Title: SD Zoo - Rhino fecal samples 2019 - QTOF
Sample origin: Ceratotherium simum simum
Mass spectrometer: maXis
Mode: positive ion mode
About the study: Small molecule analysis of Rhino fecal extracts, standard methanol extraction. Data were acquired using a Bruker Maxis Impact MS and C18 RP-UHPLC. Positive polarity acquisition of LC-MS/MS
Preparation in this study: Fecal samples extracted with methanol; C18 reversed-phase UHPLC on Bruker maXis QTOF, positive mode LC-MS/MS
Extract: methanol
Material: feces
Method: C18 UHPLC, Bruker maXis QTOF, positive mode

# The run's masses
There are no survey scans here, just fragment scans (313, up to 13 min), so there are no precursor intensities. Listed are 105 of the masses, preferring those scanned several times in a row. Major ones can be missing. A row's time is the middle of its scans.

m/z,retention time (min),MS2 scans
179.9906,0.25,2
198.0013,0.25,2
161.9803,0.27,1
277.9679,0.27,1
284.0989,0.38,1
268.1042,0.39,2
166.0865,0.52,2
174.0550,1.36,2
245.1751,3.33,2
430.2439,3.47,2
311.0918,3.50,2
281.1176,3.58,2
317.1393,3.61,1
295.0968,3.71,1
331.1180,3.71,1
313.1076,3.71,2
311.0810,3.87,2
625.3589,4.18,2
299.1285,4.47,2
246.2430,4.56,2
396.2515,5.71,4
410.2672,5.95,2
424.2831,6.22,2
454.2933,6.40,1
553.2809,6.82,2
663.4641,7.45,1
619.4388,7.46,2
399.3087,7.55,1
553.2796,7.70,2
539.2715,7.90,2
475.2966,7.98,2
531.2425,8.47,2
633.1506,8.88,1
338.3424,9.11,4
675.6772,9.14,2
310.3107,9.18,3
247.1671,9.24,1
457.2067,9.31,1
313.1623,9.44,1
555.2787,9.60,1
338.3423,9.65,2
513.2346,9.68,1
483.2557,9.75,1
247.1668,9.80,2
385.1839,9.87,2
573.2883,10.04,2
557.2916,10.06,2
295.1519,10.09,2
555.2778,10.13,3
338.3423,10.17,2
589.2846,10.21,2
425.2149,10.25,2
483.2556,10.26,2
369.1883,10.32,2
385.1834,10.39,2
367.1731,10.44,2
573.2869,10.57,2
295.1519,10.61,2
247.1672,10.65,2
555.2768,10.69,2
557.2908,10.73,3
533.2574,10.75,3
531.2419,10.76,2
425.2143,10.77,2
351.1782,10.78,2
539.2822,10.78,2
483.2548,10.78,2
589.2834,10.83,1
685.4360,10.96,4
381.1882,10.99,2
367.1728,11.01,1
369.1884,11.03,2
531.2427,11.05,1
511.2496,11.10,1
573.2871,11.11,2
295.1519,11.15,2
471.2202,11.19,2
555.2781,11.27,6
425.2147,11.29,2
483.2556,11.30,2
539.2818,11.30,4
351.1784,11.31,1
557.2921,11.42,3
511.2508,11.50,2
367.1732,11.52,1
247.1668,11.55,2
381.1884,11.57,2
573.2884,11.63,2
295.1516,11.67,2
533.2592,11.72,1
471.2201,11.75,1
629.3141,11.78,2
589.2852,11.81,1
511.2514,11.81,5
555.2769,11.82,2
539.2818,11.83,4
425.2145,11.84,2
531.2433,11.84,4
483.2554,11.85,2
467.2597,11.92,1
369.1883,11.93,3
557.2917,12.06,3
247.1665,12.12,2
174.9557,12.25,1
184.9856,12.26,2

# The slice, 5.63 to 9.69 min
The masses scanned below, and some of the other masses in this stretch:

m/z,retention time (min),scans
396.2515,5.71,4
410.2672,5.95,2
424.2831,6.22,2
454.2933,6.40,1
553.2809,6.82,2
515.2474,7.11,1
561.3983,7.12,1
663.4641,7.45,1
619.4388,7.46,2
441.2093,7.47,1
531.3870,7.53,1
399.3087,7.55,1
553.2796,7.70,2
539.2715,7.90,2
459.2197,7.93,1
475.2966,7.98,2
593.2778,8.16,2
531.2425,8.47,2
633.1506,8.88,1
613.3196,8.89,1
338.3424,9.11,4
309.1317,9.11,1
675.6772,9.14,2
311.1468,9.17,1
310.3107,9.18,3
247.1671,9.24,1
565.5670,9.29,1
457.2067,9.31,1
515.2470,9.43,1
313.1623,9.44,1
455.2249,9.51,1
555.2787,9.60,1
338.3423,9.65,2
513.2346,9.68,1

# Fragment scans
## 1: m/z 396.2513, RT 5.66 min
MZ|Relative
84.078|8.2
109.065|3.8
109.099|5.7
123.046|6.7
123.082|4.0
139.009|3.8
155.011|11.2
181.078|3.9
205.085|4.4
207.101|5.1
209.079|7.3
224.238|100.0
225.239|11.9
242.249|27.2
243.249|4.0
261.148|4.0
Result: Likely formula C18H38NO6P ([M+H]+, ion C18H39NO6P+).
Peak assignments:
- 155.011 C3H8O5P+
- 205.085 C12H13O3+
- 207.101 C12H15O3+
- 224.238 C15H30N+
- 242.249 C15H32NO+

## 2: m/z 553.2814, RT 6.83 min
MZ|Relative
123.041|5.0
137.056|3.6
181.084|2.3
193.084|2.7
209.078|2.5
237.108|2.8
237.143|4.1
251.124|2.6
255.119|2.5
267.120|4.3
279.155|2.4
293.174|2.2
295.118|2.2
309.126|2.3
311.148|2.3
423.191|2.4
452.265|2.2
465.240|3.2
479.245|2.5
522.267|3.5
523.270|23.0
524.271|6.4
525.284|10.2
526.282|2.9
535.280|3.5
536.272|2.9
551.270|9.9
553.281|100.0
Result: Ion formula probably C30H42NaO8+. This scan alone may not settle the call.
Peak assignments:
- 251.124 C12H20NaO4+
- 279.155 C14H24NaO4+
- 295.118 C15H19O6+
- 479.245 C29H35O6+
- 523.270 C29H40NaO7+
- 525.284 C29H42NaO7+
- 553.281 precursor

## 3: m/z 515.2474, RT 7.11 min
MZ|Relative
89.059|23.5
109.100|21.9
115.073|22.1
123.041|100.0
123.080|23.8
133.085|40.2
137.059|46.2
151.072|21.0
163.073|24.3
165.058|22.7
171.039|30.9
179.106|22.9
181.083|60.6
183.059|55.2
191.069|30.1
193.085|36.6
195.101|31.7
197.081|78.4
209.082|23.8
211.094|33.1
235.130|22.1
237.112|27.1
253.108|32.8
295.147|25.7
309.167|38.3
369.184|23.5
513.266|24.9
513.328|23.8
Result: Ion formula probably C23H40NaO11+. This scan alone may not settle the call.
Peak assignments:
- 89.059 C4H9O2+
- 123.080 C8H11O+
- 133.085 C6H13O3+
- 151.072 C7H12NaO2+
- 179.106 C11H15O2+
- 211.094 C9H16NaO4+
- 253.108 C13H17O5+
- 309.167 C15H26NaO5+

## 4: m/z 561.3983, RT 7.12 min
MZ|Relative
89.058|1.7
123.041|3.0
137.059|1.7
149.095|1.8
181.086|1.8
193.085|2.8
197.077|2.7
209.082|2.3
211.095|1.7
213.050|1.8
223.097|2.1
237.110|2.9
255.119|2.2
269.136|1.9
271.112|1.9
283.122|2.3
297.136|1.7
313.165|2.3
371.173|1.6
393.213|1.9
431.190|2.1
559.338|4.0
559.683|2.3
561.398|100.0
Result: Ion formula probably C28H58NaO9+.
Chance of each structure for C28H58O9 [M+Na]+:
- Octaethylene glycol monododecyl ether, CCCCCCCCCCCCOCCOCCOCCOCCOCCOCCOCCOCCO (38%)
- something else (62%)
Peak assignments:
- 149.095 C10H13O+
- 561.398 precursor

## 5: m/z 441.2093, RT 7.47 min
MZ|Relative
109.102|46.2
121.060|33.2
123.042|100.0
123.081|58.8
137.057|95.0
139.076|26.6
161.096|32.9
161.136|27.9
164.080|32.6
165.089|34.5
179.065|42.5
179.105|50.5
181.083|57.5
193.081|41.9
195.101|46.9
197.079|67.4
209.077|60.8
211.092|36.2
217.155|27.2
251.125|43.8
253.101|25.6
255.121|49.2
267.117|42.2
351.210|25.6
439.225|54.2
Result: Likely formula C20H34O9 ([M+Na]+, ion C20H34NaO9+). This scan alone may not settle the call.
Peak assignments:
- 109.102 C8H13+
- 123.081 C8H11O+
- 139.076 C8H11O2+
- 161.096 C11H13O+
- 165.089 C8H14NaO2+
- 179.105 C9H16NaO2+
- 217.155 C13H22NaO+
- 251.125 C12H20NaO4+

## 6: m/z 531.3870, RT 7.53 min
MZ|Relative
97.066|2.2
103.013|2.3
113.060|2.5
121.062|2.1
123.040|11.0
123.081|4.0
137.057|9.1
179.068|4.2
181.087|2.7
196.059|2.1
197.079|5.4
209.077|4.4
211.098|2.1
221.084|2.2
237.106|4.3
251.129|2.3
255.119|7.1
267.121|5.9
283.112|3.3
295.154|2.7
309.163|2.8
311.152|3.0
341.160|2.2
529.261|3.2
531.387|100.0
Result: Low-mass fragments fit 123.081 C8H11O+, 97.066 C6H9O+. Formula: undetermined. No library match.

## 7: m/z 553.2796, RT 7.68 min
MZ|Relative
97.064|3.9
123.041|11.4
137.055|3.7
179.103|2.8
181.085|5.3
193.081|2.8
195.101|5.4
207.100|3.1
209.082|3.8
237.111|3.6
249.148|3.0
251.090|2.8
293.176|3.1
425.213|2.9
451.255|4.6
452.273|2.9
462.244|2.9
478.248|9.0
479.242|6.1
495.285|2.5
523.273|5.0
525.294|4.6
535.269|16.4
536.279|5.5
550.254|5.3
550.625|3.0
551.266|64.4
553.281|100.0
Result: Ion formula probably C30H42NaO8+. This scan alone may not settle the call.

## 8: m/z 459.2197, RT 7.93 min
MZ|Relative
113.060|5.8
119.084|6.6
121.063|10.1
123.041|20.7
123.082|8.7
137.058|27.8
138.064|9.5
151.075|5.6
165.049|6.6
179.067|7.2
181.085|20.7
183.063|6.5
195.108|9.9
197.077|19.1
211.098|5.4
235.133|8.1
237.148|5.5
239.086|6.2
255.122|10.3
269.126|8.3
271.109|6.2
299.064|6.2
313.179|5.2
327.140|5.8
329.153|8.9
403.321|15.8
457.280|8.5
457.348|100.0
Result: Likely magnesium adduct ion: MgC16H38N3O8Cl+.

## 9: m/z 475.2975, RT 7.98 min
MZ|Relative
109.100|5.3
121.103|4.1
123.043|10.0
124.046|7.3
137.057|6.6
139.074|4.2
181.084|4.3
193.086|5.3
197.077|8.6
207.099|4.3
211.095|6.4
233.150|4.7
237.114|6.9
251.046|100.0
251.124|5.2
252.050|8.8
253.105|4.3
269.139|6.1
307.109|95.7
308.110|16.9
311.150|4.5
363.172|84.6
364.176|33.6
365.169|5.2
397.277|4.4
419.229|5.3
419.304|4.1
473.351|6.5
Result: Likely formula C28H43O4P ([M+H]+, ion C28H44O4P+). Likely class: Organic phosphoric acids and derivatives.
Peak assignments:
- 251.046 C12H12O4P+
- 307.109 C16H20O4P+
- 363.172 C20H28O4P+

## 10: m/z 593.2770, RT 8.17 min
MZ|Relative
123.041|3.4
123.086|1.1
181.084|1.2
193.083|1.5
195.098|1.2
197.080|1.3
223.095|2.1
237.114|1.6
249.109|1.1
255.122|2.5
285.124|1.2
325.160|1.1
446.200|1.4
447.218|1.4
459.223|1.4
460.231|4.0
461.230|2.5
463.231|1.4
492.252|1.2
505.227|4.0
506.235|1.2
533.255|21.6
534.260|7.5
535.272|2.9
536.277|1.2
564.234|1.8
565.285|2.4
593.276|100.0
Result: Ion formula probably C32H42NaO9+. This scan alone may not settle the call.
Peak assignments:
- 249.109 C12H18NaO4+
- 285.124 C19H18NaO+
- 447.218 C28H31O5+
- 461.230 C27H34NaO5+
- 533.255 C32H37O7+
- 535.272 C32H39O7+
- 593.276 precursor

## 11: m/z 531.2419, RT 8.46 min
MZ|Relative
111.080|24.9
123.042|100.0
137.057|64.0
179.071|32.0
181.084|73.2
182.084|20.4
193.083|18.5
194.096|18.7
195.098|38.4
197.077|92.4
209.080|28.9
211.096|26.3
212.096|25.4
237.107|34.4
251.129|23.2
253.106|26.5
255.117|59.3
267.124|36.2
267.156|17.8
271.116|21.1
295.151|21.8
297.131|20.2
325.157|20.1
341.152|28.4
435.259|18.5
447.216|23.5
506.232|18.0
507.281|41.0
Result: Ion formula probably C25H39O12+. This scan alone may not settle the call. Much of the strong signal is not assigned to this ion.

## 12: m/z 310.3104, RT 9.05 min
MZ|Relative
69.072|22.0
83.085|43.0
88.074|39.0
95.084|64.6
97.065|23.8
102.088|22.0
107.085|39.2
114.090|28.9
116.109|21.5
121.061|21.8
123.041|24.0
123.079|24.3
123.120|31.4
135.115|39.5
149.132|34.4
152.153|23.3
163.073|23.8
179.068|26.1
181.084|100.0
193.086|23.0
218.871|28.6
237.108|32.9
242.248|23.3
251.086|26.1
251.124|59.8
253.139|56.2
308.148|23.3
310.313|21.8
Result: The ion is C20H40NO+. This scan alone may not settle the call. Much of the strong signal is not assigned to this ion.

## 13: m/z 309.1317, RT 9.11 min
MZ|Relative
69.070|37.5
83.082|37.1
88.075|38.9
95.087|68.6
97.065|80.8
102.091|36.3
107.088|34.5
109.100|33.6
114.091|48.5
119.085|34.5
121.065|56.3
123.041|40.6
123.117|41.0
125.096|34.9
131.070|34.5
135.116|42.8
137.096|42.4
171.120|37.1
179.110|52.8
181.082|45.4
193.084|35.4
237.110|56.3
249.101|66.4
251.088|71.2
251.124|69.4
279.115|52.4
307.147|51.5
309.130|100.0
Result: Ion formula probably C14H22NaO6+. This scan alone may not settle the call.
Peak assignments:
- 69.070 C5H9+
- 97.065 C6H9O+
- 119.085 C9H11+
- 123.117 C9H15+
- 125.096 C8H13O+
- 131.070 C6H11O3+
- 135.116 C10H15+
- 137.096 C9H13O+
- 251.088 C11H16NaO5+
- 251.124 C12H20NaO4+
- 309.130 precursor

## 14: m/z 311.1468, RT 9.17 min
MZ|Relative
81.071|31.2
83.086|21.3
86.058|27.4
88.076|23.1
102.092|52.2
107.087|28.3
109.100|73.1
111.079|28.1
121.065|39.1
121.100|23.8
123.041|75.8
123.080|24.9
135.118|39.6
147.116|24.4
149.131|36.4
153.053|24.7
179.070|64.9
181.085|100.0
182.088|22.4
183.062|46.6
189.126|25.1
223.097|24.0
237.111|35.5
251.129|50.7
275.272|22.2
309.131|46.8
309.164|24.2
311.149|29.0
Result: Ion formula probably C14H24NaO6+. This scan alone may not settle the call.
Peak assignments:
- 81.071 C6H9+
- 83.086 C6H11+
- 107.087 C8H11+
- 109.100 C8H13+
- 121.100 C9H13+
- 123.080 C8H11O+
- 147.116 C11H15+
- 149.131 C11H17+
- 251.129 C14H19O4+
- 311.149 precursor

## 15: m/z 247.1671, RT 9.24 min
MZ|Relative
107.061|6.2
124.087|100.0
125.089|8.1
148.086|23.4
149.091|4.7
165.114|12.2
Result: Ion formula probably C12H19N6+.
Peak assignments:
- 107.061 C6H7N2+
- 124.087 C6H10N3+
- 148.086 C8H10N3+
- 165.114 C8H13N4+

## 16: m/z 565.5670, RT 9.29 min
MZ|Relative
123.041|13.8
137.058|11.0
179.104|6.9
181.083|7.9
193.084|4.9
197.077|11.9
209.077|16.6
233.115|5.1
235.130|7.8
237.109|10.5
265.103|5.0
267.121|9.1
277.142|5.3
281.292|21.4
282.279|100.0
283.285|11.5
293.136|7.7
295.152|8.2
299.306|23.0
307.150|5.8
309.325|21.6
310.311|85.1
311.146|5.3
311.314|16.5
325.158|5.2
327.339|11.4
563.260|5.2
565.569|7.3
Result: Likely formula C36H72N2O2 ([M+H]+, ion C36H73N2O2+). This scan alone may not settle the call.
Chance of each structure for C36H72N2O2 [M+H]+:
- N-[2-(hexadecanoylamino)ethyl]octadecanamide, CCCCCCCCCCCCCCCCCC(=O)NCCNC(=O)CCCCCCCCCCCCCCC (16%)
- N-[4-(hexadecanoylamino)butyl]hexadecanamide, CCCCCCCCCCCCCCCC(=O)NCCCCNC(=O)CCCCCCCCCCCCCCC (8%)
- something else (76%)
Peak assignments:
- 282.279 C18H36NO+
- 299.306 C18H39N2O+
- 309.325 C20H41N2+
- 310.311 C20H40NO+
- 327.339 C20H43N2O+
- 565.569 precursor

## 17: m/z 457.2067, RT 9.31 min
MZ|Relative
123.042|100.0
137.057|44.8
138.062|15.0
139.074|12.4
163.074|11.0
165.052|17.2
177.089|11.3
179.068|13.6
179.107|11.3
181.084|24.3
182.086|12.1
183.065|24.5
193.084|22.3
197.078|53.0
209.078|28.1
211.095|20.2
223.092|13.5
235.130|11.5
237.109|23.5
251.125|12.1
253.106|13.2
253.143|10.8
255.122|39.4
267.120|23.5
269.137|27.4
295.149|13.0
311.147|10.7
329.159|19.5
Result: Neutral losses: C6H10O4 to 311.147. Formula: undetermined. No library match.

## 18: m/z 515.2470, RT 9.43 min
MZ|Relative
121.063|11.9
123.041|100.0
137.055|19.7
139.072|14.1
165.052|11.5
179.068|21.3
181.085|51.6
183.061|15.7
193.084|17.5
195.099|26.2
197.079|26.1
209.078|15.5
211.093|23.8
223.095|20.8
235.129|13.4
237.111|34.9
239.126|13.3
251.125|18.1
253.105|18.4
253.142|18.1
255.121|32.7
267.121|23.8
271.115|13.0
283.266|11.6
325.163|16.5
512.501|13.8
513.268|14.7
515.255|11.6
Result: Ion formula probably C23H40NaO11+. This scan alone may not settle the call.
Peak assignments:
- 139.072 C6H12NaO2+
- 211.093 C9H16NaO4+
- 251.125 C12H20NaO4+
- 253.105 C11H18NaO5+

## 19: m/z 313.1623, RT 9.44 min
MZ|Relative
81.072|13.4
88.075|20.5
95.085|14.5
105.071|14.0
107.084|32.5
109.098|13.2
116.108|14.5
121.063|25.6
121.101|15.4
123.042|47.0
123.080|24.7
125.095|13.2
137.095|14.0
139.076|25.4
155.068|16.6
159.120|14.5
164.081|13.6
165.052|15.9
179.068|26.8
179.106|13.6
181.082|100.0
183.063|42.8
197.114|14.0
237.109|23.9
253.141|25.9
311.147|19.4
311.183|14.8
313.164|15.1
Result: Likely formula C14H26O6 ([M+Na]+, ion C14H26NaO6+). This scan alone may not settle the call.
Peak assignments:
- 95.085 C7H11+
- 105.071 C8H9+
- 121.101 C9H13+
- 123.080 C8H11O+
- 125.095 C8H13O+
- 137.095 C9H13O+
- 139.076 C8H11O2+
- 155.068 C6H12NaO3+
- 179.106 C11H15O2+
- 197.114 C9H18NaO3+
- 313.164 precursor

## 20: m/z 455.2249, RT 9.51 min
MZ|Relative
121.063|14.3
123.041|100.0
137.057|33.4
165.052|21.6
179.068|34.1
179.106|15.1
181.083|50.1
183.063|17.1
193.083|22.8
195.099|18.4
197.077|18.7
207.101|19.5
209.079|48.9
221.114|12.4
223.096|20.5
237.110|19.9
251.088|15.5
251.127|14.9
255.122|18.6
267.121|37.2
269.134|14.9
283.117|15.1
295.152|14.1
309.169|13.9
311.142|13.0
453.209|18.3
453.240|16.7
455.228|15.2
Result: Likely formula C21H36O9 ([M+Na]+, ion C21H36NaO9+). This scan alone may not settle the call.
Peak assignments:
- 179.106 C11H15O2+
- 207.101 C12H15O3+
- 221.114 C11H18NaO3+
- 251.088 C11H16NaO5+
- 251.127 C14H19O4+
- 269.134 C12H22NaO5+
- 283.117 C14H19O6+
- 455.228 precursor

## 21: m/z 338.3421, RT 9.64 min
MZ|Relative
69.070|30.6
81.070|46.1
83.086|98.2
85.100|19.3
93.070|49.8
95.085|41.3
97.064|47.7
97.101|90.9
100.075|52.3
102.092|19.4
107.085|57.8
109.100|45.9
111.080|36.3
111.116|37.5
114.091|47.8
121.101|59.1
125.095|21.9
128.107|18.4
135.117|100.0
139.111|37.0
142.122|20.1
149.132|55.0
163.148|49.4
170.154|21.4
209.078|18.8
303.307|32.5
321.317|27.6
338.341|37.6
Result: Likely formula C22H43NO ([M+H]+, ion C22H44NO+). Likely class: Fatty Acyls.
Peak assignments:
- 69.070 C5H9+
- 81.070 C6H9+
- 83.086 C6H11+
- 85.100 C6H13+
- 93.070 C7H9+
- 95.085 C7H11+
- 97.064 C6H9O+
- 97.101 C7H13+
- 100.075 C5H10NO+
- 102.092 C5H12NO+
- 107.085 C8H11+
- 109.100 C8H13+
- 111.080 C7H11O+
- 111.116 C8H15+
- 114.091 C6H12NO+
- 121.101 C9H13+
- 125.095 C8H13O+
- 128.107 C7H14NO+
- 135.117 C10H15+
- 139.111 C9H15O+
- 142.122 C8H16NO+
- 149.132 C11H17+
- 163.148 C12H19+
- 170.154 C10H20NO+
- 321.317 C22H41O+
- 338.341 precursor

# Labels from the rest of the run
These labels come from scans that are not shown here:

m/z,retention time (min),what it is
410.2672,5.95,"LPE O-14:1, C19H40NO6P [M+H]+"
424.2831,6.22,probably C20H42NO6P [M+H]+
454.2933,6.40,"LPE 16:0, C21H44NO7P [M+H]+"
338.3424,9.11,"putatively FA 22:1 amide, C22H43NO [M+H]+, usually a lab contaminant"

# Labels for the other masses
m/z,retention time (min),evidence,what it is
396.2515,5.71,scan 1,probably C18H38NO6P [M+H]+
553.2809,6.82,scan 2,tentatively C30H42NaO8+
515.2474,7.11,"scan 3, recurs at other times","tentatively C23H40NaO11+ (perhaps background, or a peak's tail)"
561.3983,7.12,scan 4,tentatively C28H58NaO9+
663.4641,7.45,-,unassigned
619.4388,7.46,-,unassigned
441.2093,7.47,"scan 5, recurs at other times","probably C20H34O9 [M+Na]+ (perhaps background, or a peak's tail)"
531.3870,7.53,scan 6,unassigned
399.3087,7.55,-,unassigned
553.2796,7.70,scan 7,tentatively C30H42NaO8+
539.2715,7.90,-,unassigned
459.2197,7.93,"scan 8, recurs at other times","probably a magnesium adduct ion (perhaps background, or a peak's tail)"
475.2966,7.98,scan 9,probably C28H43O4P [M+H]+
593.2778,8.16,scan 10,tentatively C32H42NaO9+
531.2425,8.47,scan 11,tentatively C25H39O12+ (the spectrum may be mixed)
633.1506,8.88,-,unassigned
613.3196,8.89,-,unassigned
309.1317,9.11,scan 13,tentatively C14H22NaO6+
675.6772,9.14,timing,"probably [2M+H]+ of the molecule that gives 338.3424 (putatively FA 22:1 amide), usually a lab contaminant"
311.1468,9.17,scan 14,tentatively C14H24NaO6+
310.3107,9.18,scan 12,probably C20H40NO+ (the spectrum may be mixed)
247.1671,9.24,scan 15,tentatively C12H19N6+
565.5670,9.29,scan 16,probably C36H72N2O2 [M+H]+
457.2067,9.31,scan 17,unassigned
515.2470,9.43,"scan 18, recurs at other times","tentatively C23H40NaO11+ (perhaps background, or a peak's tail)"
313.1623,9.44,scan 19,probably C14H26O6 [M+Na]+
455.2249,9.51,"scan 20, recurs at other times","probably C21H36O9 [M+Na]+ (perhaps background, or a peak's tail)"
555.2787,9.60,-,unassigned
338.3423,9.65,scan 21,probably C22H43NO [M+H]+
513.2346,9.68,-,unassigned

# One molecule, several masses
- At 9.11 min, 2 masses probably come from one molecule, putatively FA 22:1 amide (C22H43NO), usually a lab contaminant: 338.3424 [M+H]+ and 675.6772 [2M+H]+.